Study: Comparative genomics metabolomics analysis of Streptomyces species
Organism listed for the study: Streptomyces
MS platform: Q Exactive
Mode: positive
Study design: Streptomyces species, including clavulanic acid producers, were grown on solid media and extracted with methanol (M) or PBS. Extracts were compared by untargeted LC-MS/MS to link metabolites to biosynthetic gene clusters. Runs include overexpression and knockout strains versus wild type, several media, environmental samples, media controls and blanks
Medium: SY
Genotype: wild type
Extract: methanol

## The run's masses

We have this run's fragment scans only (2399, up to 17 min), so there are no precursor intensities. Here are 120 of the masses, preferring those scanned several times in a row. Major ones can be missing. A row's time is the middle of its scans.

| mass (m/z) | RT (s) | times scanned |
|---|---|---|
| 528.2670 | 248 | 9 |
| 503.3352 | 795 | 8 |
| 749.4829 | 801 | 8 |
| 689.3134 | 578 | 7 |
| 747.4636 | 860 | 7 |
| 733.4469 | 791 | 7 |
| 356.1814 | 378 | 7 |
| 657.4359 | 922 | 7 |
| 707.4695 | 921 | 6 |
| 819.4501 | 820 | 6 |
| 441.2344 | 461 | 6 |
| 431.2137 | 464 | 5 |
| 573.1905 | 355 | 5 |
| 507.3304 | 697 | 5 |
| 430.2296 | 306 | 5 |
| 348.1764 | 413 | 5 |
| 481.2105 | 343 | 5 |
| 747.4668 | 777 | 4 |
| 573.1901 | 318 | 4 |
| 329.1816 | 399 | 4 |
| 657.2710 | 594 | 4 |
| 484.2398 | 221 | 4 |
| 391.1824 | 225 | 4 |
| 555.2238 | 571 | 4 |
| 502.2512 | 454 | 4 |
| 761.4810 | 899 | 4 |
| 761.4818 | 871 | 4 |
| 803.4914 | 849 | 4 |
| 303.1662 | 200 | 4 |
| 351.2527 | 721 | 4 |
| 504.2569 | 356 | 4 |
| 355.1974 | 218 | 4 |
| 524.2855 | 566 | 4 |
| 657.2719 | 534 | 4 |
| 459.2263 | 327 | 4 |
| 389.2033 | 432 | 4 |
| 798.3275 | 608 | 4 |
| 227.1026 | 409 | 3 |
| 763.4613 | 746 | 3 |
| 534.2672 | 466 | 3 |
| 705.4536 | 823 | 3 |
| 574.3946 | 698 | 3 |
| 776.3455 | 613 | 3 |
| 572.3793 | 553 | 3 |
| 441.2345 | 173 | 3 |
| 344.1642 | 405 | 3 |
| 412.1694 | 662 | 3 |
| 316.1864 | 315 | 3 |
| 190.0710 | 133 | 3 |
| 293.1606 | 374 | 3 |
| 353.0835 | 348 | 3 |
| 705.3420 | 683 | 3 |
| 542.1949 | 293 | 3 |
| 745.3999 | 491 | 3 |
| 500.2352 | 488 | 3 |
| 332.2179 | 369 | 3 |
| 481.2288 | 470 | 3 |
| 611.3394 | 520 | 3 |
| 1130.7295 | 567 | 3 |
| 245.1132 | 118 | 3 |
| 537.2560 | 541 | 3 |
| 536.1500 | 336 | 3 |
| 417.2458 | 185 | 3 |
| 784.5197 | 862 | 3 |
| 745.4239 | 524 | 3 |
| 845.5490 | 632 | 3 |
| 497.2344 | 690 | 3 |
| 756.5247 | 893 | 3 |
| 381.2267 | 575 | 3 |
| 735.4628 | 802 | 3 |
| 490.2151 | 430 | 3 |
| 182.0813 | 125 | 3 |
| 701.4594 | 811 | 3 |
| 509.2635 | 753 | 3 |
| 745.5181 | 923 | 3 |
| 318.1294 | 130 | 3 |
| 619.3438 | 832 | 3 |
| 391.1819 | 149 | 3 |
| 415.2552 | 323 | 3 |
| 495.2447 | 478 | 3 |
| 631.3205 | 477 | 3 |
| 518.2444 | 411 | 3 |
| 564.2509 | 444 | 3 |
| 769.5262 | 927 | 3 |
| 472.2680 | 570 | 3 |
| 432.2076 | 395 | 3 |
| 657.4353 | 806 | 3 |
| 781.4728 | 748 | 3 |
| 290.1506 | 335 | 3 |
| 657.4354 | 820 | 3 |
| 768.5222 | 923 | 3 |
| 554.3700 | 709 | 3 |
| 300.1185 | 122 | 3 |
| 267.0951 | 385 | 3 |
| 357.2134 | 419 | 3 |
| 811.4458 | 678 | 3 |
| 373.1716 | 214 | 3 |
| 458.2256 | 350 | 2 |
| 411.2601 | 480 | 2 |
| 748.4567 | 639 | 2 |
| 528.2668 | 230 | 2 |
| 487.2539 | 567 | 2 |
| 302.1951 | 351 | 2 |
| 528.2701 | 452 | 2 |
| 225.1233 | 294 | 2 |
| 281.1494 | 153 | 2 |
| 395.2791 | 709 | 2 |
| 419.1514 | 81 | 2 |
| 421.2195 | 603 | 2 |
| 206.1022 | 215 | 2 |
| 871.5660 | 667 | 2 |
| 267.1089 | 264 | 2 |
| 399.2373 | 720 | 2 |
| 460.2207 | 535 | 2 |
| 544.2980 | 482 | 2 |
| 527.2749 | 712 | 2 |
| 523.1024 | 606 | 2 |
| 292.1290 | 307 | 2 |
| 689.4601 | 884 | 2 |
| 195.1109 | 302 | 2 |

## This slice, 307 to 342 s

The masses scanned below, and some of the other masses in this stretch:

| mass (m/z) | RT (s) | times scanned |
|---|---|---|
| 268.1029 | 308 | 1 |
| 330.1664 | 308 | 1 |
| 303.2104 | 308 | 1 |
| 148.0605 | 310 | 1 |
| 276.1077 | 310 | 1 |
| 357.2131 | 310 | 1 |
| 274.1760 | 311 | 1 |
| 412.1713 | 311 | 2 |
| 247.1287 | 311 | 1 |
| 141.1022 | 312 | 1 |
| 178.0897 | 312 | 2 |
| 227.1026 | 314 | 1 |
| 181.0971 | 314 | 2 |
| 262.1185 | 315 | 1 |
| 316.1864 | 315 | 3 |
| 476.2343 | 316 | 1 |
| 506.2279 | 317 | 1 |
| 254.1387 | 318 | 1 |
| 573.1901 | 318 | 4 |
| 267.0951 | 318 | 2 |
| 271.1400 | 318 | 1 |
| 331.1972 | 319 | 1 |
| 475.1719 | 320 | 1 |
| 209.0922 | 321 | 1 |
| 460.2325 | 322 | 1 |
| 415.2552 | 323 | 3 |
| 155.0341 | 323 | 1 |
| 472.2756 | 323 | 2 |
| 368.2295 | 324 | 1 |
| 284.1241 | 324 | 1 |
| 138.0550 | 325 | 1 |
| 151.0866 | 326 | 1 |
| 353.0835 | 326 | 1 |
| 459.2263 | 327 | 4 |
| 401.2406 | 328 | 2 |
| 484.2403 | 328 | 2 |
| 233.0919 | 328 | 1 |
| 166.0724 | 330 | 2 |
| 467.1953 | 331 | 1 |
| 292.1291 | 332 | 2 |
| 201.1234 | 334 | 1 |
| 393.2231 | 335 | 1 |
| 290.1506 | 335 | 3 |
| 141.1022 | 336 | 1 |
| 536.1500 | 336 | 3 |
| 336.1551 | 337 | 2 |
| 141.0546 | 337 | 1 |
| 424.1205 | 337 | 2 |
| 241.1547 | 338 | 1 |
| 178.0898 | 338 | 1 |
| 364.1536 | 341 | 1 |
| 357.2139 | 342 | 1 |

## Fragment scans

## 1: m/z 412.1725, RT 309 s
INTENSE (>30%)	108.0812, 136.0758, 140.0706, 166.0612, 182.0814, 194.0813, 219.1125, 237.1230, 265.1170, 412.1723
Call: Low-mass fragments fit 140.0706 C7H10NO2+, 136.0758 C8H10NO+, 108.0812 C7H10N+.

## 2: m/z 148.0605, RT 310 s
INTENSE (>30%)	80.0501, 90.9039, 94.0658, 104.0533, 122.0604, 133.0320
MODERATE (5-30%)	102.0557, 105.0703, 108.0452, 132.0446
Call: Likely formula C5H9NO4 ([M+H]+, ion C5H10NO4+). Much of the strong signal is not assigned to this ion.

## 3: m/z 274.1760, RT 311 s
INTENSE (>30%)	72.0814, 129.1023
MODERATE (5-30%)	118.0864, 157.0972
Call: Likely formula C12H23N3O4 ([M+H]+, ion C12H24N3O4+). Confidence 1.00.
Chance of each structure for C12H23N3O4 [M+H]+:
- Gly-Val-Val, CC(C)C(NC(=O)C(NC(=O)CN)C(C)C)C(=O)O (0.45)
- Val-Gly-Val, CC(C)C(N)C(=O)NCC(=O)NC(C(=O)O)C(C)C (0.05)
- something else (0.50)
Fragment ions:
- m/z 157.0972 C7H13N2O2+
- m/z 129.1023 C6H13N2O+
- m/z 118.0864 C5H12NO2+
- m/z 72.0814 C4H10N+

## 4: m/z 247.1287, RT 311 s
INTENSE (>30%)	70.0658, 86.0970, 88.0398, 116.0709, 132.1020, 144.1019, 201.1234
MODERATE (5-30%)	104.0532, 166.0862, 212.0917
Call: Formula C10H18N2O5, ion [M+H]+. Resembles aspartylleucine (CC(C)CC(NC(=O)C(N)CC(=O)O)C(=O)O) but not peak for peak; possibly an isomer. Compound class: Organic acids and derivatives > Carboxylic acids and derivatives.
Fragment ions:
- m/z 212.0917 C10H14NO4+
- m/z 201.1234 C9H17N2O3+
- m/z 166.0862 C9H12NO2+
- m/z 132.1020 C6H14NO2+
- m/z 116.0709 C5H10NO2+
- m/z 88.0398 C3H6NO2+
- m/z 86.0970 C5H12N+
- m/z 70.0658 C4H8N+

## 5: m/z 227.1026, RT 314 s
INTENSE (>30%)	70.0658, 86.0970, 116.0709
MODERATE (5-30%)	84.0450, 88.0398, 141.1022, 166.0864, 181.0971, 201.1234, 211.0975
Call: Ion formula C10H15N2O4+; adduct and structure open. Confidence 1.00. Class: Carboxylic acids and derivatives.
Fragment ions:
- m/z 181.0971 C9H13N2O2+
- m/z 166.0864 C9H12NO2+
- m/z 141.1022 C7H13N2O+
- m/z 116.0709 C5H10NO2+
- m/z 88.0398 C3H6NO2+
- m/z 86.0970 C5H12N+
- m/z 84.0450 C4H6NO+
- m/z 70.0658 C4H8N+

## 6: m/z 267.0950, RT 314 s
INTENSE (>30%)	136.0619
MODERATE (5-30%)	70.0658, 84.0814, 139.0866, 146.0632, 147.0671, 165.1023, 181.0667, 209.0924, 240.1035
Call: Ion formula C10H16N2NaO5+; adduct and structure open. Another ion of the same compound would help confirm this. Confidence 0.91.
Fragment ions:
- m/z 209.0924 C10H13N2O3+
- m/z 165.1023 C9H13N2O+
- m/z 139.0866 C7H11N2O+
- m/z 84.0814 C5H10N+
- m/z 70.0658 C4H8N+

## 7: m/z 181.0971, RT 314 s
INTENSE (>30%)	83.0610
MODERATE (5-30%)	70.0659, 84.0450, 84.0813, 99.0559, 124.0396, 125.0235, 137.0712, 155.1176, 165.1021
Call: Ion formula probably C9H13N2O2+. Confidence 0.87.
Fragment ions:
- m/z 137.0712 C7H9N2O+
- m/z 124.0396 C6H6NO2+
- m/z 99.0559 C4H7N2O+
- m/z 84.0813 C5H10N+
- m/z 84.0450 C4H6NO+
- m/z 83.0610 C4H7N2+
- m/z 70.0659 C4H8N+

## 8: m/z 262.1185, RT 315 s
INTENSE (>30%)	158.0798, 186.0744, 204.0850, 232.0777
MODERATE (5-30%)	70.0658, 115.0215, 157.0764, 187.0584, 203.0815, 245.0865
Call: Ion formula probably C13H16N3O3+. Another ion of the same compound would help confirm this. Much of the strong signal is not assigned to this ion.

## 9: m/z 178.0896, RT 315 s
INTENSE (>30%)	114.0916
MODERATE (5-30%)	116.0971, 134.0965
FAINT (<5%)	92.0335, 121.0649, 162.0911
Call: Ion formula probably C7H16NO2S+. The call may need more than this one scan. Confidence 0.84.
Fragment ions:
- m/z 114.0916 C6H12NO+

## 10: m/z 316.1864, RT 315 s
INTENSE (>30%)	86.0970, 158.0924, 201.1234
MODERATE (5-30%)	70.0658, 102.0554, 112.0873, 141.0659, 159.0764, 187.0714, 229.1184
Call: Ion formula probably C14H26N3O5+. Confidence 0.81.
Fragment ions:
- m/z 229.1184 C10H17N2O4+
- m/z 201.1234 C9H17N2O3+
- m/z 187.0714 C7H11N2O4+
- m/z 159.0764 C6H11N2O3+
- m/z 158.0924 C6H12N3O2+
- m/z 141.0659 C6H9N2O2+
- m/z 112.0873 C5H10N3+
- m/z 102.0554 C4H8NO2+
- m/z 86.0970 C5H12N+
- m/z 70.0658 C4H8N+

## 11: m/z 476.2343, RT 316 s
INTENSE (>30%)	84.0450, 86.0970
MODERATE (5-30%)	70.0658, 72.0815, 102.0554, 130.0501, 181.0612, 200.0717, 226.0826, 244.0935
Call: Low-mass fragments fit 130.0501 C5H8NO3+, 102.0554 C4H8NO2+, 86.0970 C5H12N+.

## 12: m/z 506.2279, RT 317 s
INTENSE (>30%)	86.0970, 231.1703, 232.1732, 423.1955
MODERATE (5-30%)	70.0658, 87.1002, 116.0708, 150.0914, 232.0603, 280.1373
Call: Ion formula probably C20H36N5O8S+. The call may need more than this one scan. Confidence 0.66.
Chance of each structure for C20H35N5O8S [M+H]+:
- CSCCC(NC(=O)C(NC(=O)C(CO)NC(=O)C1CCCN1C(=O)C(C)N)C(C)O)C(=O)O (in silico) (0.12)
- something else (0.88)
Fragment ions:
- m/z 423.1955 C19H29N5O4S+•
- m/z 280.1373 C15H22NO2S+
- m/z 232.1732 C12H26NOS+
- m/z 231.1703 C11H23N2O3+
- m/z 150.0914 C9H12NO+
- m/z 116.0708 C5H10NO2+
- m/z 86.0970 C5H12N+
- m/z 70.0658 C4H8N+

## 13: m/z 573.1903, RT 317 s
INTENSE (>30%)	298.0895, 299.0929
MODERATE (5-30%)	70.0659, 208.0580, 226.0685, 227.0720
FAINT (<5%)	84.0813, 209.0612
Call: Ion formula probably C22H34N2NaO14+. Another ion of the same compound would help confirm this. Confidence 0.70.
Fragment ions:
- m/z 299.0929 C17H15O5+
- m/z 298.0895 C11H17NNaO7+
- m/z 226.0685 C8H13NNaO5+
- m/z 208.0580 C8H11NNaO4+
- m/z 70.0659 C4H8N+

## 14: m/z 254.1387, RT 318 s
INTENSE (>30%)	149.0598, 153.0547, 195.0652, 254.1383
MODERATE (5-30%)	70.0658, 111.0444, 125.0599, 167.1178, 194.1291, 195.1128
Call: Ion formula C13H20NO4+; adduct and structure open. Confidence 0.99.
Fragment ions:
- m/z 254.1383 precursor
- m/z 195.0652 C10H11O4+
- m/z 153.0547 C8H9O3+
- m/z 149.0598 C9H9O2+
- m/z 125.0599 C7H9O2+
- m/z 111.0444 C6H7O2+
- m/z 70.0658 C4H8N+

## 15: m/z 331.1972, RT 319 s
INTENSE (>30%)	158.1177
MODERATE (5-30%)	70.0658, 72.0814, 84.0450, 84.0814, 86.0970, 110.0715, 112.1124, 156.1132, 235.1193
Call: Ion formula probably C14H27N4O5+. Confidence 0.58.
Fragment ions:
- m/z 235.1193 C11H15N4O2+
- m/z 158.1177 C8H16NO2+
- m/z 156.1132 C7H14N3O+
- m/z 112.1124 C7H14N+
- m/z 110.0715 C5H8N3+
- m/z 86.0970 C5H12N+
- m/z 84.0814 C5H10N+
- m/z 84.0450 C4H6NO+
- m/z 72.0814 C4H10N+
- m/z 70.0658 C4H8N+

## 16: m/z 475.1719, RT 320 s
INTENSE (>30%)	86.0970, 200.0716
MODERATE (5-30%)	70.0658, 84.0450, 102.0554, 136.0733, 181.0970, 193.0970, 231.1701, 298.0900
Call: Low-mass fragments fit 102.0554 C4H8NO2+, 86.0970 C5H12N+, 84.0450 C4H6NO+.

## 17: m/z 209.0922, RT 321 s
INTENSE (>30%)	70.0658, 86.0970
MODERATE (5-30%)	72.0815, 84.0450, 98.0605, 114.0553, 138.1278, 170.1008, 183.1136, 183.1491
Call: Ion formula probably C10H13N2O3+. Confidence 0.75.
Fragment ions:
- m/z 114.0553 C5H8NO2+
- m/z 98.0605 C5H8NO+
- m/z 84.0450 C4H6NO+
- m/z 72.0815 C4H10N+
- m/z 70.0658 C4H8N+

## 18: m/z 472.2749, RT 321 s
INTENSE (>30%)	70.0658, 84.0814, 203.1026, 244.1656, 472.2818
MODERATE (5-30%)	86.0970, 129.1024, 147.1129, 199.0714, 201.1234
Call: Likely formula C21H37N5O7 ([M+H]+, ion C21H38N5O7+). This scan alone may not settle the call. Confidence 0.76.
Fragment ions:
- m/z 472.2818 precursor
- m/z 244.1656 C11H22N3O3+
- m/z 203.1026 C8H15N2O4+
- m/z 201.1234 C9H17N2O3+
- m/z 199.0714 C8H11N2O4+
- m/z 147.1129 C6H15N2O2+
- m/z 129.1024 C6H13N2O+
- m/z 86.0970 C5H12N+
- m/z 84.0814 C5H10N+
- m/z 70.0658 C4H8N+

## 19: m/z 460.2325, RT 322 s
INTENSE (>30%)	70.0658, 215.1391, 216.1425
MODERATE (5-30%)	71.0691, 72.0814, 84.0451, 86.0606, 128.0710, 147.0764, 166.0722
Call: Low-mass fragments fit 166.0722 C6H8N5O+, 147.0764 C5H11N2O3+, 128.0710 C6H10NO2+, 86.0606 C4H8NO+.

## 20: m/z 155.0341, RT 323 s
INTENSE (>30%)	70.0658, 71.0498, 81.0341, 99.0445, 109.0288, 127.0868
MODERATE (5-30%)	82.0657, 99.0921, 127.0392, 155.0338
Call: Mass differences fit CO to 127.0392, CH2O2 to 109.0288, C2H2O3 to 81.0341. Low-mass fragments fit 127.0392 C6H7O3+, 109.0288 C6H5O2+, 99.0445 C5H7O2+, 81.0341 C5H5O+.

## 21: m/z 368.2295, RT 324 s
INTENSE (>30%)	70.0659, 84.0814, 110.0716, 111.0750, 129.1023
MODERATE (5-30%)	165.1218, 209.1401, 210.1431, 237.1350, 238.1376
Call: Likely formula C17H29N5O4 ([M+H]+, ion C17H30N5O4+). Confidence 0.79.
Chance of each structure for C17H29N5O4 [M+H]+:
- CCC(C)C(NC(=O)C(NC(=O)C(N)Cc1cnc[nH]1)C(C)C)C(=O)O (0.14)
- CC(C)CC(NC(=O)C(NC(=O)C(N)Cc1cnc[nH]1)C(C)C)C(=O)O (0.12)
- CCC(C)C(NC(=O)C(N)Cc1cnc[nH]1)C(=O)NC(C(=O)O)C(C)C (0.05)
- something else (0.69)
Fragment ions:
- m/z 237.1350 C11H17N4O2+
- m/z 209.1401 C10H17N4O+
- m/z 129.1023 C6H13N2O+
- m/z 110.0716 C5H8N3+
- m/z 84.0814 C5H10N+
- m/z 70.0659 C4H8N+

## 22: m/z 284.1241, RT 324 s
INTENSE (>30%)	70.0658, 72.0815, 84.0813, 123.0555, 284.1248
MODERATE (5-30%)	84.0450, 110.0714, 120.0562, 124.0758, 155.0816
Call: Ion formula probably C12H18N3O5+. Confidence 0.87.
Chance of each structure for C12H17N3O5 [M+H]+:
- Cyclopetide 2, O=C(O)CCC1N=C(O)C2CCCN2C(=O)CN=C1O (0.20)
- CC1OC(=O)C2CCCN2C(=O)CNC(=O)CNC1=O (in silico) (0.03)
- something else (0.77)
Fragment ions:
- m/z 284.1248 precursor
- m/z 155.0816 C7H11N2O2+
- m/z 124.0758 C7H10NO+
- m/z 123.0555 C6H7N2O+
- m/z 120.0562 C6H6N3+
- m/z 110.0714 C5H8N3+
- m/z 84.0813 C5H10N+
- m/z 84.0450 C4H6NO+
- m/z 72.0815 C4H10N+
- m/z 70.0658 C4H8N+

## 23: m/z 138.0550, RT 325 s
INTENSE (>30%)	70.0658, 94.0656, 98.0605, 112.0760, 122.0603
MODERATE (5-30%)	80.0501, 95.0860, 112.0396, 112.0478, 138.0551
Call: Ion formula C7H8NO2+; adduct and structure open. Confidence 0.94.
Fragment ions:
- m/z 138.0551 precursor
- m/z 112.0396 C5H6NO2+
- m/z 94.0656 C6H8N+
- m/z 80.0501 C5H6N+

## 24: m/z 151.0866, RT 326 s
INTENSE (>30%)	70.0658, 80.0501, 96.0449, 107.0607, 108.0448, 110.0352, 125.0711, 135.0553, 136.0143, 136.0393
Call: Ion formula C8H11N2O+; adduct and structure open. Confidence 0.99.
Fragment ions:
- m/z 135.0553 C7H7N2O+
- m/z 125.0711 C6H9N2O+
- m/z 108.0448 C6H6NO+
- m/z 107.0607 C6H7N2+
- m/z 96.0449 C5H6NO+
- m/z 80.0501 C5H6N+
- m/z 70.0658 C4H8N+

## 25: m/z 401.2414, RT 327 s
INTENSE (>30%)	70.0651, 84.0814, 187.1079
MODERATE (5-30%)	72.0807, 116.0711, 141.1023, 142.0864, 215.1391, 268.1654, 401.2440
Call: Low-mass fragments fit 142.0864 C7H12NO2+, 141.1023 C7H13N2O+, 116.0711 C5H10NO2+, 84.0814 C5H10N+, 72.0807 C4H10N+, 70.0651 C4H8N+.

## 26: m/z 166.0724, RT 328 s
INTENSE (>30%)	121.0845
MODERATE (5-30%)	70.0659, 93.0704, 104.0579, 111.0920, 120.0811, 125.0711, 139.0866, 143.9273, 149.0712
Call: Ion formula probably C6H8N5O+. This scan alone may not settle the call. Much of the strong signal is not assigned to this ion.

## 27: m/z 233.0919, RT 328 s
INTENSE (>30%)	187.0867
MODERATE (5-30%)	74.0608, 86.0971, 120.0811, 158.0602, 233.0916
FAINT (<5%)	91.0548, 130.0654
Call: Likely formula C12H12N2O3 ([M+H]+, ion C12H13N2O3+). Confidence 0.91.
Chance of each structure for C12H12N2O3 [M+H]+:
- 2-oxospiro[1H-indole-3,4'-pyrrolidine]-2'-carboxylic acid, O=C(O)C1CC2(CN1)C(=O)Nc1ccccc12 (0.46)
- O=C(O)C1CCC2Nc3ccccc3C(=O)N21 (0.23)
- something else (0.31)
Fragment ions:
- m/z 233.0916 precursor
- m/z 187.0867 C11H11N2O+
- m/z 158.0602 C10H8NO+
- m/z 120.0811 C8H10N+
- m/z 74.0608 C3H8NO+

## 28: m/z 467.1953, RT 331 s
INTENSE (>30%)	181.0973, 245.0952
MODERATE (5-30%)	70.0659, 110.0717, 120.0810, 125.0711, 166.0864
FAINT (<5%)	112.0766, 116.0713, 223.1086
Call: Formula candidates: C21H31N4O6S+ 0.11; C24H28ClN6O2+ 0.10. Low-mass fragments fit 125.0711 C6H9N2O+, 120.0810 C8H10N+, 110.0717 C5H8N3+.

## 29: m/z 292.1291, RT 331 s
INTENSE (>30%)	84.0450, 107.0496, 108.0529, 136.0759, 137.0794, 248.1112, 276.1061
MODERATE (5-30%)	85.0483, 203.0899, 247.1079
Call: Likely formula C14H17N3O4 ([M+H]+, ion C14H18N3O4+). Confidence 0.85. Class: Carboxylic acids and derivatives.
Chance of each structure for C14H17N3O4 [M+H]+:
- NC(=O)CCC1NC(=O)C(Cc2ccc(O)cc2)NC1=O (in silico) (0.10)
- something else (0.90)
Fragment ions:
- m/z 247.1079 C13H15N2O3+
- m/z 136.0759 C8H10NO+
- m/z 107.0496 C7H7O+
- m/z 84.0450 C4H6NO+

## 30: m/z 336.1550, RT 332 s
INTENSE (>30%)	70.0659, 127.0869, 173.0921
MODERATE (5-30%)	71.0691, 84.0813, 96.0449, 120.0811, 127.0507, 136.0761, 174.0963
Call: Likely formula C16H21N3O5 ([M+H]+, ion C16H22N3O5+). This scan alone may not settle the call. Confidence 0.91.
Fragment ions:
- m/z 173.0921 C7H13N2O3+
- m/z 136.0761 C8H10NO+
- m/z 127.0869 C6H11N2O+
- m/z 127.0507 C5H7N2O2+
- m/z 120.0811 C8H10N+
- m/z 96.0449 C5H6NO+
- m/z 84.0813 C5H10N+
- m/z 70.0659 C4H8N+

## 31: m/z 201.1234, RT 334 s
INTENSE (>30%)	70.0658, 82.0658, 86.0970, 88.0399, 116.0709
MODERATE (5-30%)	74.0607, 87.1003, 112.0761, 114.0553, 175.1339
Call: Ion formula C9H17N2O3+; adduct and structure open. Confidence 0.99.
Fragment ions:
- m/z 116.0709 C5H10NO2+
- m/z 114.0553 C5H8NO2+
- m/z 112.0761 C6H10NO+
- m/z 88.0399 C3H6NO2+
- m/z 86.0970 C5H12N+
- m/z 82.0658 C5H8N+
- m/z 74.0607 C3H8NO+
- m/z 70.0658 C4H8N+

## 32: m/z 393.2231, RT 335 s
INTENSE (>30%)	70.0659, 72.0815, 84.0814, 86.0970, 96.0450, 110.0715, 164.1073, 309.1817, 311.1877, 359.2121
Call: Low-mass fragments fit 164.1073 C10H14NO+, 110.0715 C5H8N3+, 96.0450 C5H6NO+, 86.0970 C5H12N+.

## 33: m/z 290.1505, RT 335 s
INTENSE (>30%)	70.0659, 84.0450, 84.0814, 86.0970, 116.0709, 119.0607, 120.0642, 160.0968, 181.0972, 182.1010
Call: Likely formula C15H19N3O3 ([M+H]+, ion C15H20N3O3+). This scan alone may not settle the call. Confidence 0.90.
Fragment ions:
- m/z 181.0972 C9H13N2O2+
- m/z 160.0968 C7H14NO3+
- m/z 119.0607 C7H7N2+
- m/z 116.0709 C5H10NO2+
- m/z 86.0970 C5H12N+
- m/z 84.0814 C5H10N+
- m/z 84.0450 C4H6NO+
- m/z 70.0659 C4H8N+

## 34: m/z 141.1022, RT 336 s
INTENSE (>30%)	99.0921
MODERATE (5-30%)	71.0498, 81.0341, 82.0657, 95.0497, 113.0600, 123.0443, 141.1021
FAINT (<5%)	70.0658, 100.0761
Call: Likely formula C7H12N2O ([M+H]+, ion C7H13N2O+). Confidence 0.87.
Chance of each structure for C7H12N2O [M+H]+:
- N-(4-cyanobutyl)acetamide, CC(=O)NCCCCC#N (0.45)
- something else (0.55)
Fragment ions:
- m/z 141.1021 precursor
- m/z 100.0761 C5H10NO+
- m/z 99.0921 C5H11N2+
- m/z 95.0497 C6H7O+
- m/z 82.0657 C5H8N+
- m/z 81.0341 C5H5O+
- m/z 71.0498 C4H7O+
- m/z 70.0658 C4H8N+

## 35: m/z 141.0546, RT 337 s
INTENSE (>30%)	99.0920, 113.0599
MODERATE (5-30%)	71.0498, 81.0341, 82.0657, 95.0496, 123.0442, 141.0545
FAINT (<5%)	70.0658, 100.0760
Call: Ion formula C7H9O3+; adduct and structure open. Much of the strong signal is not assigned to this ion.

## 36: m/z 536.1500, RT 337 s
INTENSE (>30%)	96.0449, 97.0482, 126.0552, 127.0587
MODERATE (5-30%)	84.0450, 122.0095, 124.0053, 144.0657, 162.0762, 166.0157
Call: Low-mass fragments fit 162.0762 C6H12NO4+, 144.0657 C6H10NO3+, 126.0552 C6H8NO2+, 96.0449 C5H6NO+.

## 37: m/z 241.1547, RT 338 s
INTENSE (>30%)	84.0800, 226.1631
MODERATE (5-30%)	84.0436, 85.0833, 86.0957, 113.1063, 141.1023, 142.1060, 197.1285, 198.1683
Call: Ion formula probably C12H21N2O3+. Much of the strong signal is not assigned to this ion.

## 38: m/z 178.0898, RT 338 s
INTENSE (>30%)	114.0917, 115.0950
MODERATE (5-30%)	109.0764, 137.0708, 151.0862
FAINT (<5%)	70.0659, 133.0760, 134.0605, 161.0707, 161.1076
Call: Ion formula probably C7H16NO2S+. The call may need more than this one scan. Much of the strong signal is not assigned to this ion.

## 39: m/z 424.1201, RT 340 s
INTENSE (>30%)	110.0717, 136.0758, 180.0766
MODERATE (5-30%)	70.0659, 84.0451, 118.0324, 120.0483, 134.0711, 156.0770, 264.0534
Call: Formula candidates: C15H26N3O7S2+ 0.09. Low-mass fragments fit 156.0770 C6H10N3O2+, 136.0758 C8H10NO+, 134.0711 C7H8N3+, 110.0717 C5H8N3+.

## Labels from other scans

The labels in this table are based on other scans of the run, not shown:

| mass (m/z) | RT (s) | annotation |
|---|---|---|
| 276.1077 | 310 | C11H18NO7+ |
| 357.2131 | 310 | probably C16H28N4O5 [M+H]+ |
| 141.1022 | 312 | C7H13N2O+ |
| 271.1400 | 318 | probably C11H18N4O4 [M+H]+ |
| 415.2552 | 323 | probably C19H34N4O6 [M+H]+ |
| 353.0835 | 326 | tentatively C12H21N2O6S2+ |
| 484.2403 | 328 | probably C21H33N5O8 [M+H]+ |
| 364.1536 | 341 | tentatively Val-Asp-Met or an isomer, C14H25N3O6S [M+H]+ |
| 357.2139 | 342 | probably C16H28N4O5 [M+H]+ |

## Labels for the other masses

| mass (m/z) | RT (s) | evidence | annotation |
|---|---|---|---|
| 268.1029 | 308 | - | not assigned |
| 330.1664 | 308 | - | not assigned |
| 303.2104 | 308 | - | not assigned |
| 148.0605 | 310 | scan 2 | probably C5H9NO4 [M+H]+ (the spectrum may be mixed) |
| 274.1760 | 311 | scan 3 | probably C12H23N3O4 [M+H]+ |
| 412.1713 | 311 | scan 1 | not assigned |
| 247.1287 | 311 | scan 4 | tentatively aspartylleucine or an isomer, C10H18N2O5 [M+H]+ |
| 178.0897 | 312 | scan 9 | tentatively C7H16NO2S+ |
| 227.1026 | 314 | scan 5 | C10H15N2O4+ |
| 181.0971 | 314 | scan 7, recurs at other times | tentatively C9H13N2O2+ (perhaps background, or a peak's tail) |
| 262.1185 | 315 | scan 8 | tentatively C13H16N3O3+ (the spectrum may be mixed) |
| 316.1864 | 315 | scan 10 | tentatively C14H26N3O5+ |
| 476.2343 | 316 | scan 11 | not assigned |
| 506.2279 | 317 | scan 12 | tentatively C20H36N5O8S+ |
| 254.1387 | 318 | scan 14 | C13H20NO4+ |
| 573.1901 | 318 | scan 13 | tentatively C22H34N2NaO14+ |
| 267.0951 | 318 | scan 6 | probably C10H16N2NaO5+ |
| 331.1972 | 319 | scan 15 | tentatively C14H27N4O5+ |
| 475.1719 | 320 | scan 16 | not assigned |
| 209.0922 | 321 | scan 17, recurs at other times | tentatively C10H13N2O3+ (perhaps background, or a peak's tail) |
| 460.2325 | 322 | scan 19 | not assigned |
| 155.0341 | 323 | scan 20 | not assigned |
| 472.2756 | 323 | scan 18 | probably C21H37N5O7 [M+H]+ |
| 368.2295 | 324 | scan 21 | probably C17H29N5O4 [M+H]+ |
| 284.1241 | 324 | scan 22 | tentatively C12H18N3O5+ |
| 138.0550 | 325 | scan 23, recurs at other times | C7H8NO2+ (perhaps background, or a peak's tail) |
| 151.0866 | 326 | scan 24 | C8H11N2O+ |
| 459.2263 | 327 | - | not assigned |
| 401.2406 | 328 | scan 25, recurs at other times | not assigned (perhaps background, or a peak's tail) |
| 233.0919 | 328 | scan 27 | probably C12H12N2O3 [M+H]+ |
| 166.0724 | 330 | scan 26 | tentatively C6H8N5O+ (the spectrum may be mixed) |
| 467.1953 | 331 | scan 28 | not assigned |
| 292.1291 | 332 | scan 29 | probably C14H17N3O4 [M+H]+ |
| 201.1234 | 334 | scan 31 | C9H17N2O3+ |
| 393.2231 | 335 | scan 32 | not assigned |
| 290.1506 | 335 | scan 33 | probably C15H19N3O3 [M+H]+ |
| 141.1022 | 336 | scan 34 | probably C7H12N2O [M+H]+ |
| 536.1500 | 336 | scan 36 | not assigned |
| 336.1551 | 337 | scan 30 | probably C16H21N3O5 [M+H]+ |
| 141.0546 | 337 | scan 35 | probably C7H9O3+ (the spectrum may be mixed) |
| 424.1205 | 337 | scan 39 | not assigned |
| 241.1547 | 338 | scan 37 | tentatively C12H21N2O3+ (the spectrum may be mixed) |
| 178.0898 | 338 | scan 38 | tentatively C7H16NO2S+ (the spectrum may be mixed) |